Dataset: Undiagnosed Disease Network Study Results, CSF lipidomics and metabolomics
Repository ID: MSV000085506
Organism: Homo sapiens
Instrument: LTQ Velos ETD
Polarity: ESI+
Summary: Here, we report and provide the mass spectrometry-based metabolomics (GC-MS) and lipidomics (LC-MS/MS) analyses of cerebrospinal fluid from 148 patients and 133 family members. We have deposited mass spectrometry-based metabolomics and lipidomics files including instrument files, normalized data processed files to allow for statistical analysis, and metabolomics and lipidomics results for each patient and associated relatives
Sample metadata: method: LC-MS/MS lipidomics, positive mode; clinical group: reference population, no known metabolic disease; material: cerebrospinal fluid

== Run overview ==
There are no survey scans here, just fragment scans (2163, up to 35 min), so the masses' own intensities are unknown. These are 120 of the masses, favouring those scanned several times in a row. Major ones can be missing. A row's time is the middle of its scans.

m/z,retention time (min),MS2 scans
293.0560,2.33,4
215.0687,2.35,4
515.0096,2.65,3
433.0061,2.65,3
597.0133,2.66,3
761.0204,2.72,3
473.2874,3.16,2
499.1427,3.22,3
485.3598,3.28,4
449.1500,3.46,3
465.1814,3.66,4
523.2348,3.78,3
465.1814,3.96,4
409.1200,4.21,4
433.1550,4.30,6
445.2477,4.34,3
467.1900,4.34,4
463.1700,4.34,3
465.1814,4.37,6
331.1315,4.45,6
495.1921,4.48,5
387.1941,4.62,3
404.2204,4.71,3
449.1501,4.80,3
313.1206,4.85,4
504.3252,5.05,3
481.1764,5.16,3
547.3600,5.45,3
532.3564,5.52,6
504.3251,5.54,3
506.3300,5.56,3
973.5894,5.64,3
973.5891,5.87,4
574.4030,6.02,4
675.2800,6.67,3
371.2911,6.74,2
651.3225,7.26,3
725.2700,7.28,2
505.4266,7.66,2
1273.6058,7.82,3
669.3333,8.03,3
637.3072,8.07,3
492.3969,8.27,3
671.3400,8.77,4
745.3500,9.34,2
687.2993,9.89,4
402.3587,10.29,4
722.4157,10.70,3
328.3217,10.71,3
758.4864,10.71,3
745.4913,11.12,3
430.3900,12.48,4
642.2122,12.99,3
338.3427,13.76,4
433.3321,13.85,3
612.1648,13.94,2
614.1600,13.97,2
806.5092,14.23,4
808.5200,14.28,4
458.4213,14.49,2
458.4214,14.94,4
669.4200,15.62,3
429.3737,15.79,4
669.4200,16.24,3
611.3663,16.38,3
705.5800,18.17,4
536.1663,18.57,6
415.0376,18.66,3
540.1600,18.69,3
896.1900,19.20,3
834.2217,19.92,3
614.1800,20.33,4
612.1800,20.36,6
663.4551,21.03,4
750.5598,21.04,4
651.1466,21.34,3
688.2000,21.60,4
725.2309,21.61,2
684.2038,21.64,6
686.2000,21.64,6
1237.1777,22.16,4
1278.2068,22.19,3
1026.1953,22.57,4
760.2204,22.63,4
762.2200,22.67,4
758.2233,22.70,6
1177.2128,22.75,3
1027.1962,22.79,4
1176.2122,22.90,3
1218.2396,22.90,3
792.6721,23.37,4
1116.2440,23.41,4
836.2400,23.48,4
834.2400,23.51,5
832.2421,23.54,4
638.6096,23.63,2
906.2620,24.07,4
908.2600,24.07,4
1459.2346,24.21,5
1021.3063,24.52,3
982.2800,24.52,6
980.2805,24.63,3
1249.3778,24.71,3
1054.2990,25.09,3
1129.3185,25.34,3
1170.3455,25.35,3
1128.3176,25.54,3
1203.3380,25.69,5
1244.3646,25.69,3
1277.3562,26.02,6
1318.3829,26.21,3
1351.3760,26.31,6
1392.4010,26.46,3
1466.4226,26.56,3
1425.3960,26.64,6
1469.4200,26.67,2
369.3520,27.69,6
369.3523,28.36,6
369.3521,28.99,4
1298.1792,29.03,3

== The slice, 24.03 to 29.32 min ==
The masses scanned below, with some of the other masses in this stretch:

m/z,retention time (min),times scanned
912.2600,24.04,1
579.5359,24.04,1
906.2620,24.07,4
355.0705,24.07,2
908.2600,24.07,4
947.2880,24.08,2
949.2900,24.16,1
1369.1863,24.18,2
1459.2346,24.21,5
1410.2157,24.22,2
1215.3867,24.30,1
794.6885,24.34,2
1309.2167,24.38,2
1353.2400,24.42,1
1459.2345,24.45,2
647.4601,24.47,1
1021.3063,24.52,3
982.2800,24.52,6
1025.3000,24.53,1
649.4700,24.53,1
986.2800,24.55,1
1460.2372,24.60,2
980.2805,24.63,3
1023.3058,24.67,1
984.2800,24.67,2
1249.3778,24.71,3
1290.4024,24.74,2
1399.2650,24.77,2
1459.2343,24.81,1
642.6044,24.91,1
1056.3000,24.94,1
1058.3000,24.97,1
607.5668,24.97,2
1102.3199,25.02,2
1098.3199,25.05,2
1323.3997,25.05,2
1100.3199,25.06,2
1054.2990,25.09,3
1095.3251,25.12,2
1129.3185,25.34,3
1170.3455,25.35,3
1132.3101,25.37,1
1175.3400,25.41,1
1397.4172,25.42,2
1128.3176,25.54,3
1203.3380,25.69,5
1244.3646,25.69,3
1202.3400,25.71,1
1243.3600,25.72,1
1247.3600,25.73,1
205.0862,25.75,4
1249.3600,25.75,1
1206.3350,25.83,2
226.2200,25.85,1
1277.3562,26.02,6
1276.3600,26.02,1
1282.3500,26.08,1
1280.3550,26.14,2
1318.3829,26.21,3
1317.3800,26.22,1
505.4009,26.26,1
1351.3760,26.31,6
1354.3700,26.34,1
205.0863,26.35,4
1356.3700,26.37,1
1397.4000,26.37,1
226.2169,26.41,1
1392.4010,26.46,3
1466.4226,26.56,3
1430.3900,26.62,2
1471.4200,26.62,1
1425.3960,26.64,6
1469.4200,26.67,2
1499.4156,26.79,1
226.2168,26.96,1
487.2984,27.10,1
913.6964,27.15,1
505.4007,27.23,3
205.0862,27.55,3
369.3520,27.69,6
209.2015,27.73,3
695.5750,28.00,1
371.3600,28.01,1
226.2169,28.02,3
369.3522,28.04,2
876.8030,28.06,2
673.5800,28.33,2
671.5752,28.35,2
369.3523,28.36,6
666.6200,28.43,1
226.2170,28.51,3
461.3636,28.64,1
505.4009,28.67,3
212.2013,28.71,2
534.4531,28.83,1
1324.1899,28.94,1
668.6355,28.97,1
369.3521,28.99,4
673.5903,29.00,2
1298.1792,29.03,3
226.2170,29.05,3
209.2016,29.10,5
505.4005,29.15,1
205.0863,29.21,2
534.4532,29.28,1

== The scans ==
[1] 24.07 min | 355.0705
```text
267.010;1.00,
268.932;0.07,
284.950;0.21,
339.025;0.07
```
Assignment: Reads as siloxane background ion. This scan alone may not settle the call. (p = 0.93)

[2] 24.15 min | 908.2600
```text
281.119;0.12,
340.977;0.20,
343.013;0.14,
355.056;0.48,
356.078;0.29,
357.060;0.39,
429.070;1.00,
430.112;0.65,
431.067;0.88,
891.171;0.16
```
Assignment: Reads as siloxane background ion. This scan alone may not settle the call. (p = 0.93)

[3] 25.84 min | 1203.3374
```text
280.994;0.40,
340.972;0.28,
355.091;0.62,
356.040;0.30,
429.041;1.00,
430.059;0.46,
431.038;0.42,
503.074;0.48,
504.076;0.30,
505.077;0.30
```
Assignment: Reads as siloxane background ion. This scan alone may not settle the call. (p = 0.93)

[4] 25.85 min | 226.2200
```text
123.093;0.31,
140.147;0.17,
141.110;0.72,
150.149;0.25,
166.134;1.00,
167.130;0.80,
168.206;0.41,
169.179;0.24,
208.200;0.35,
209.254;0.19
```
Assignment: No confident formula. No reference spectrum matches.

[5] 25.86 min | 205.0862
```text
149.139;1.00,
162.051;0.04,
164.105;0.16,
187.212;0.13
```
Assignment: Tentative composition C12H13O3+. This scan alone may not settle the call. Much of the strong signal is not assigned to this ion.

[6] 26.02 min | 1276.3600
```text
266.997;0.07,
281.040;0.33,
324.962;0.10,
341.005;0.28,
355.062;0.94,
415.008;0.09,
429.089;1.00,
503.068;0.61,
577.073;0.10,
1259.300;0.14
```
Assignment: Reads as siloxane background ion. This scan alone may not settle the call. (p = 0.93)

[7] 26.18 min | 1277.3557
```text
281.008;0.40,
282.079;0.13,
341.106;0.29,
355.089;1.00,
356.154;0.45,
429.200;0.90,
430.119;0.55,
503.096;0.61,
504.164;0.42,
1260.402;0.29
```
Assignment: Reads as siloxane background ion. This scan alone may not settle the call. (p = 0.93)

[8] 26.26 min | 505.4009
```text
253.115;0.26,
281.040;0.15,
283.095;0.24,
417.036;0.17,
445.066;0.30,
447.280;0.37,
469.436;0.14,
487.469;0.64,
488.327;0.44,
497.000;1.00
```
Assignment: Tentative composition C30H53N2O4+. This scan alone may not settle the call.

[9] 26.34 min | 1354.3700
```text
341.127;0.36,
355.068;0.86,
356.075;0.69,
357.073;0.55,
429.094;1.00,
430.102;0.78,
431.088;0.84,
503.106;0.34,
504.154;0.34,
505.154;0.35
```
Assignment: Reads as siloxane background ion. This scan alone may not settle the call. (p = 0.93)

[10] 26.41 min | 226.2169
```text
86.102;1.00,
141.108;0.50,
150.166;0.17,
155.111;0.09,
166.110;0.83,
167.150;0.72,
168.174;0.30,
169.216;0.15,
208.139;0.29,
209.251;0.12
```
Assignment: Tentative composition C14H28NO+. This scan alone may not settle the call. Much of the strong signal is not assigned to this ion.

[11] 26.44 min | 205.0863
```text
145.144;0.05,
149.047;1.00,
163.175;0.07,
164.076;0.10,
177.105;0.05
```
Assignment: Reads as siloxane background ion. This scan alone may not settle the call. (p = 0.93)

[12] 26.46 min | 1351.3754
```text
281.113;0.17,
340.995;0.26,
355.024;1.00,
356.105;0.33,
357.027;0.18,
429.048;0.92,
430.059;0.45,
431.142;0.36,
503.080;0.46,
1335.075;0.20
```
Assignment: Reads as siloxane background ion. This scan alone may not settle the call. (p = 0.93)

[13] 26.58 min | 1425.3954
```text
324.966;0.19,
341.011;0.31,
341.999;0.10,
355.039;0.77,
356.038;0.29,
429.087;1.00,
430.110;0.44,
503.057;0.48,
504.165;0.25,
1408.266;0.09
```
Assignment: Reads as siloxane background ion. This scan alone may not settle the call. (p = 0.93)

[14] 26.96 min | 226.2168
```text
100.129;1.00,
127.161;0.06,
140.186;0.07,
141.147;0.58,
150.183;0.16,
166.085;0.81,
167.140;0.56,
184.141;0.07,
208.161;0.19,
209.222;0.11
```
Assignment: Tentative composition C14H28NO+. This scan alone may not settle the call. Much of the strong signal is not assigned to this ion.

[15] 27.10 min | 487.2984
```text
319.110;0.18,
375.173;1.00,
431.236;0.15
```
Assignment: Tentatively CC(C)(C)c1cc2c(c(C(C)(C)C)c1)OP(=O)(O)Oc1c(cc(C(C)(C)C)cc1C(C)(C)C)C2 (C29H43O4P, [M+H]+). (p = 0.54).
Candidates for C29H43O4P [M+H]+, with the chance of each:
CC(C)(C)c1cc2c(c(C(C)(C)C)c1)OP(=O)(O)Oc1c(cc(C(C)(C)C)cc1C(C)(C)C)C2, p=54%
CC(C)(C)c1ccc2c(C(C)(C)C)c1Cc1c(C(C)(C)C)ccc(c1C(C)(C)C)OP(=O)(O)O2, p=4%
COP1(=O)Oc2c(cc(C(C)(C)C)cc2C(C)(C)C)-c2cc(C(C)(C)C)cc(C(C)(C)C)c2O1, p=4%
CC(C)(C)c1cc2c(c(C(C)(C)C)c1)Cc1c(cc(C(C)(C)C)cc1C(C)(C)C)OP(=O)(O)O2, p=4%
not listed, p=34%
Peaks:
431.236: C25H36O4P+ (loss of C4H8)
375.173: C21H28O4P+
319.110: C17H20O4P+

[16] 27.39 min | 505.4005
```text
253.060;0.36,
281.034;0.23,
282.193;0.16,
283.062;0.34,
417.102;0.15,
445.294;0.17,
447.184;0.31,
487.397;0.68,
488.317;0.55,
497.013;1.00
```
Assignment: Tentative composition C30H53N2O4+. This scan alone may not settle the call.

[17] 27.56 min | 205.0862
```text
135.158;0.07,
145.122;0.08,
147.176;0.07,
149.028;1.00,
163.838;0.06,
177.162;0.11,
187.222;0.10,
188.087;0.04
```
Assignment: Tentative composition C12H13O3+. This scan alone may not settle the call. Much of the strong signal is not assigned to this ion.

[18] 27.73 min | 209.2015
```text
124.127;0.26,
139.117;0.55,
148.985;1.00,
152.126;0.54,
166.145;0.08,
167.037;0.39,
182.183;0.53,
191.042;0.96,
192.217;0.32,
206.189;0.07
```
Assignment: Tentative composition C13H25N2+. This scan alone may not settle the call.

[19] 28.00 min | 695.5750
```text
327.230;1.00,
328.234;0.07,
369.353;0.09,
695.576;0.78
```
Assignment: Likely the lipid CE 20:4 (C47H76O2, [M+Na]+). (p = 0.80).
Peaks:
695.576: C47H76NaO2+ precursor
369.353: C27H45+
327.230: C20H32NaO2+

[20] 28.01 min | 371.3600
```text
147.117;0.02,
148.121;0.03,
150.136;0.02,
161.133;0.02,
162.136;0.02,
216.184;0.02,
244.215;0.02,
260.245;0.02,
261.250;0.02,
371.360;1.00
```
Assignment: Fragments with one fitting formula: 161.133 C12H17+, 147.117 C11H15+. No confident formula. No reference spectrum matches.

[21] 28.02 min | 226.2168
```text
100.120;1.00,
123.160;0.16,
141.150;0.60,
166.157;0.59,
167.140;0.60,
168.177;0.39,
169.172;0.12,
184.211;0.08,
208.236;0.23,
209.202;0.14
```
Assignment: Tentative composition C14H28NO+. This scan alone may not settle the call.

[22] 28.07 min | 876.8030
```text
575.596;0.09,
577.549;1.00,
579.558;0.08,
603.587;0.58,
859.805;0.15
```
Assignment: Ion formula C55H106NO6+; adduct and structure open. This scan alone may not settle the call. Much of the strong signal is not assigned to this ion.

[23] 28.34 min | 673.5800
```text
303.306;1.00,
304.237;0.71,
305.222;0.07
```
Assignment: A weak lead: CE 18:2, C45H76O2, [M+Na]+. What was isolated is the M+2 isotope of that ion. (p = 0.67)

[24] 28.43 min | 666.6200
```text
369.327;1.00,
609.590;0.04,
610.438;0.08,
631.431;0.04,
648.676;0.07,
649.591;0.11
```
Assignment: Ion formula C45H80NO2+; adduct and structure open. This scan alone may not settle the call. Much of the strong signal is not assigned to this ion.

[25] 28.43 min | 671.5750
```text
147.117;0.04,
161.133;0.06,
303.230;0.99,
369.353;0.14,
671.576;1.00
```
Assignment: A weak lead: CE 18:2, C45H76O2, [M+Na]+. (p = 0.58).
Peaks:
671.576: C45H76NaO2+ precursor
369.353: C27H45+
303.230: C18H32NaO2+
161.133: C12H17+
147.117: C11H15+

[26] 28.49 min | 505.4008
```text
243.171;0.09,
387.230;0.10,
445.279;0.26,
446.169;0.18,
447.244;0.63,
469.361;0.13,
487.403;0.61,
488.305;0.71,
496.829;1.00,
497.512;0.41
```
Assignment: Tentative composition C30H53N2O4+. This scan alone may not settle the call. Much of the strong signal is not assigned to this ion.

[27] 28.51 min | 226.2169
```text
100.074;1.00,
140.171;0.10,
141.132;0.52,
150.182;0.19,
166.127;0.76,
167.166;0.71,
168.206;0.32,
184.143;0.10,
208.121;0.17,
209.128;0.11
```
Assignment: Tentative composition C14H28NO+. This scan alone may not settle the call.

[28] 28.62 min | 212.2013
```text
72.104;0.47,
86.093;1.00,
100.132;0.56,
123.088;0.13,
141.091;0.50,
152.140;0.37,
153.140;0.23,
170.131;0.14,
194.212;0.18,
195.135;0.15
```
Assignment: Tentative composition C13H26NO+. This scan alone may not settle the call. Much of the strong signal is not assigned to this ion.

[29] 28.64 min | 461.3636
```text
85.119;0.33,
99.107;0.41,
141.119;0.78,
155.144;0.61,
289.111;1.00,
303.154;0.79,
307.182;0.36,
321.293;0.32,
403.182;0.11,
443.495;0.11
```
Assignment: Tentative composition C29H49O4+. Another ion of the same compound would help confirm this. Much of the strong signal is not assigned to this ion.

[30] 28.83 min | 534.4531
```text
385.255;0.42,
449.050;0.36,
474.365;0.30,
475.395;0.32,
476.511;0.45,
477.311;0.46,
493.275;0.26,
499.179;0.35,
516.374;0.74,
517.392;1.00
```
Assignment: Tentative composition C33H60NO4+. This scan alone may not settle the call. Much of the strong signal is not assigned to this ion.

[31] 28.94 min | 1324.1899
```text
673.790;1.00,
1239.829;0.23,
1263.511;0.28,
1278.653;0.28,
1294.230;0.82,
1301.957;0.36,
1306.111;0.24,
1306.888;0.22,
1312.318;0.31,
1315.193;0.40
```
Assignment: Ion formula C90H156NaO4+; adduct and structure open. Another ion of the same compound would help confirm this.

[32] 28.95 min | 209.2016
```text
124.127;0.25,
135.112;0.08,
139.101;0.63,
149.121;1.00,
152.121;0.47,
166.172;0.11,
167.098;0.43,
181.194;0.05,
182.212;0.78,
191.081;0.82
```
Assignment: Tentative composition C13H25N2+.

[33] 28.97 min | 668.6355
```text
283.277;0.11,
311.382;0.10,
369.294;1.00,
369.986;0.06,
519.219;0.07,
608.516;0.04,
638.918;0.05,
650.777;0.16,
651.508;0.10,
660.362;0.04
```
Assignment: Ion formula C45H82NO2+; adduct and structure open. This scan alone may not settle the call. Much of the strong signal is not assigned to this ion.

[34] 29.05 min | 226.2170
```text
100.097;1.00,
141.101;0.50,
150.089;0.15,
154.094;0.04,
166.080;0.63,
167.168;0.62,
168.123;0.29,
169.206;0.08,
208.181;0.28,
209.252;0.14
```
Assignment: Tentative composition C14H28NO+. This scan alone may not settle the call.

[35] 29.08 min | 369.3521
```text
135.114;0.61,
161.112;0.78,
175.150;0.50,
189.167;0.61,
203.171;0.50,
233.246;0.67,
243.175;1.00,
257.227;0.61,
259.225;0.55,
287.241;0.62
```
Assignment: Tentative composition C27H45+. This scan alone may not settle the call. Much of the strong signal is not assigned to this ion.

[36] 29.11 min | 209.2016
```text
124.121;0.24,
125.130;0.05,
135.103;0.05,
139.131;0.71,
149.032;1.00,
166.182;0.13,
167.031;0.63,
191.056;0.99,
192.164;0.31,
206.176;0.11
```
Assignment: Ion formula C13H25N2+; adduct and structure open. This scan alone may not settle the call.

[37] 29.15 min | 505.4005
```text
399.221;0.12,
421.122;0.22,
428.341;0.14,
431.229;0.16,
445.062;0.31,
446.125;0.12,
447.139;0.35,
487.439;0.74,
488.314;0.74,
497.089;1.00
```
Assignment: Tentative composition C30H53N2O4+. This scan alone may not settle the call.

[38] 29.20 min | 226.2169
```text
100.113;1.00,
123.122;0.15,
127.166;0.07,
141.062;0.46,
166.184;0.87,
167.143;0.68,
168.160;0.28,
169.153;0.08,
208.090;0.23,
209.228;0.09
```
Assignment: Tentative composition C14H28NO+.

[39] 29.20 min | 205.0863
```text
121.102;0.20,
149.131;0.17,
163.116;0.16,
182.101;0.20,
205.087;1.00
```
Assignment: Ion formula C12H13O3+; adduct and structure open.

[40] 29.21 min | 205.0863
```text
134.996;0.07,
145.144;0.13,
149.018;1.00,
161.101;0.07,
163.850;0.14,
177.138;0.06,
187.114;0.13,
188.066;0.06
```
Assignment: Tentative composition C12H13O3+. Much of the strong signal is not assigned to this ion.

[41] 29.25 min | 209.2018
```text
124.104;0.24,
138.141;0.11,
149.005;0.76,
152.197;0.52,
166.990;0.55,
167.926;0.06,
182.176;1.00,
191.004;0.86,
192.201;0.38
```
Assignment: Ion formula C13H25N2+; adduct and structure open. This scan alone may not settle the call.

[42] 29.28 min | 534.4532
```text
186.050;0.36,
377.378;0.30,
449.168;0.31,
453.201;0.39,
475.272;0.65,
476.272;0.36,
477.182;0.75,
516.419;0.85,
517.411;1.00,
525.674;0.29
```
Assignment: Tentative composition C33H60NO4+.

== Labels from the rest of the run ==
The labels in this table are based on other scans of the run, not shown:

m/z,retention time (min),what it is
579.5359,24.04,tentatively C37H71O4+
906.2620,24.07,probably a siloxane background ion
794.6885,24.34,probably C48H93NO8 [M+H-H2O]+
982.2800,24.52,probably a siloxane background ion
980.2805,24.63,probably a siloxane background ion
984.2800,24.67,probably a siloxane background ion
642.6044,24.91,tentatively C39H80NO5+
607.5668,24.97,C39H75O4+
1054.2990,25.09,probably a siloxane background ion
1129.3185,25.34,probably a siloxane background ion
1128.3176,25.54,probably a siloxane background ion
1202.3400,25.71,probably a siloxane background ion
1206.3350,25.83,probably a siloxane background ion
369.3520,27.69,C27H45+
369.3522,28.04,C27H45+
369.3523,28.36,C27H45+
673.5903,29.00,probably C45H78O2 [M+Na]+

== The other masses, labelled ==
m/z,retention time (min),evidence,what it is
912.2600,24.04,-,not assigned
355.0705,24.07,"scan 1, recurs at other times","probably a siloxane background ion (perhaps background, or a peak's tail)"
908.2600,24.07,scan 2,probably a siloxane background ion
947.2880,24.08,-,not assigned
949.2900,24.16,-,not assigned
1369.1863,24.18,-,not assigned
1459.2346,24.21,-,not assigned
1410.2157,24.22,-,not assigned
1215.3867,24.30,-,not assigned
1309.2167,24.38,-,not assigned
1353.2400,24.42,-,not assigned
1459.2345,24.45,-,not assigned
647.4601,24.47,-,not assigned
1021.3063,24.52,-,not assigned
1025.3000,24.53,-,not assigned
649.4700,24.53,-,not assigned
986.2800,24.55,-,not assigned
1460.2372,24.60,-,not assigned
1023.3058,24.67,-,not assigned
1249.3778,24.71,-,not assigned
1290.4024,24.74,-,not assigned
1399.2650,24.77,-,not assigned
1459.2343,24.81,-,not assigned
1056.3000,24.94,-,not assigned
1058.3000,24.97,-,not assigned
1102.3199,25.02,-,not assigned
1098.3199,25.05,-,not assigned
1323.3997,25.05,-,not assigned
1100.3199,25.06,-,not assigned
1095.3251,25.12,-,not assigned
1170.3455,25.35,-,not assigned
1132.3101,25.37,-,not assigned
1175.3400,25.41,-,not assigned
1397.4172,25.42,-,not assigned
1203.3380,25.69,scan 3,probably a siloxane background ion
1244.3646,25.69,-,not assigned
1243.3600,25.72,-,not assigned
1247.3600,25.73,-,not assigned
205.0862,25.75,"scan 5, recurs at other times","tentatively C12H13O3+ (the spectrum may be mixed) (perhaps background, or a peak's tail)"
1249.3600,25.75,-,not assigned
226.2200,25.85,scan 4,not assigned
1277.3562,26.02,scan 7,probably a siloxane background ion
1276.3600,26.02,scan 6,probably a siloxane background ion
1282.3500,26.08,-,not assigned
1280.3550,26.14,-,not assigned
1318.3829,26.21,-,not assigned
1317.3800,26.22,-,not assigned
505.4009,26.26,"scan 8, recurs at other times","tentatively C30H53N2O4+ (perhaps background, or a peak's tail)"
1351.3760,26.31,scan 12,probably a siloxane background ion
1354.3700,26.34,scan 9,probably a siloxane background ion
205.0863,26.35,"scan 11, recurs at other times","probably a siloxane background ion (perhaps background, or a peak's tail)"
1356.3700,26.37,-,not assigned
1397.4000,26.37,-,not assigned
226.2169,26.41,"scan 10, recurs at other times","tentatively C14H28NO+ (the spectrum may be mixed) (perhaps background, or a peak's tail)"
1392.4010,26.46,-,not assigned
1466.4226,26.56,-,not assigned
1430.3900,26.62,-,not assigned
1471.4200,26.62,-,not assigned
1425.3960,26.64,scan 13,probably a siloxane background ion
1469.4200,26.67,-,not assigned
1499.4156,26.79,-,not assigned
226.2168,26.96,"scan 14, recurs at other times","tentatively C14H28NO+ (the spectrum may be mixed) (perhaps background, or a peak's tail)"
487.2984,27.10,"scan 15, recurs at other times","tentatively CC(C)(C)c1cc2c(c(C(C)(C)C)c1)OP(=O)(O)Oc1c(cc(C(C)(C)C)cc1C(C)(C)C)C2, C29H43O4P [M+H]+, usually a lab contaminant (perhaps background, or a peak's tail)"
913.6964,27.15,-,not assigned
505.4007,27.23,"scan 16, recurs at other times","tentatively C30H53N2O4+ (perhaps background, or a peak's tail)"
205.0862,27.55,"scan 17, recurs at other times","tentatively C12H13O3+ (the spectrum may be mixed) (perhaps background, or a peak's tail)"
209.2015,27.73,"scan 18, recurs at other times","tentatively C13H25N2+ (perhaps background, or a peak's tail)"
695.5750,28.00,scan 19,"likely CE 20:4, C47H76O2 [M+Na]+"
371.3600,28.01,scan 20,not assigned
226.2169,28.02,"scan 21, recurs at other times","tentatively C14H28NO+ (perhaps background, or a peak's tail)"
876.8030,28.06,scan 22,probably C55H106NO6+ (the spectrum may be mixed)
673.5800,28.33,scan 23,perhaps an isotope peak of C45H76NaO2+
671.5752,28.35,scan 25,"tentatively CE 18:2, C45H76O2 [M+Na]+"
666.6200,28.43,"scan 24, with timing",probably [M+NH4]+ of the molecule that gives 671.5752 (tentatively CE 18:2)
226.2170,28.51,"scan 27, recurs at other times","tentatively C14H28NO+ (perhaps background, or a peak's tail)"
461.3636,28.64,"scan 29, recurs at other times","tentatively C29H49O4+ (the spectrum may be mixed) (perhaps background, or a peak's tail)"
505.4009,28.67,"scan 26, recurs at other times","tentatively C30H53N2O4+ (the spectrum may be mixed) (perhaps background, or a peak's tail)"
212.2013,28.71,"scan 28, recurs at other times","tentatively C13H26NO+ (the spectrum may be mixed) (perhaps background, or a peak's tail)"
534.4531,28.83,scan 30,tentatively C33H60NO4+ (the spectrum may be mixed)
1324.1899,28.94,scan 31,probably C90H156NaO4+
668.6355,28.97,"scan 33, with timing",probably [M+NH4]+ of the molecule that gives 673.5903 (C45H78O2)
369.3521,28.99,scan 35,tentatively C27H45+ (the spectrum may be mixed)
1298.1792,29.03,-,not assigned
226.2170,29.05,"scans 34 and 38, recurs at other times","tentatively C14H28NO+ (perhaps background, or a peak's tail)"
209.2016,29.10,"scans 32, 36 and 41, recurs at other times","tentatively C13H25N2+ (perhaps background, or a peak's tail)"
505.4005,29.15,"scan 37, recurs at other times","tentatively C30H53N2O4+ (perhaps background, or a peak's tail)"
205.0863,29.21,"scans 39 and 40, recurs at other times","probably C12H13O3+ (perhaps background, or a peak's tail)"
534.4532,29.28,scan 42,tentatively C33H60NO4+

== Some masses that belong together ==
- At 28.35 min, 2 masses probably come from one molecule, tentatively CE 18:2 (C45H76O2): 671.5752 [M+Na]+ and 666.6200 [M+NH4]+.
- At 29.00 min, 2 masses probably come from one molecule, C45H78O2: 673.5903 [M+Na]+ and 668.6355 [M+NH4]+.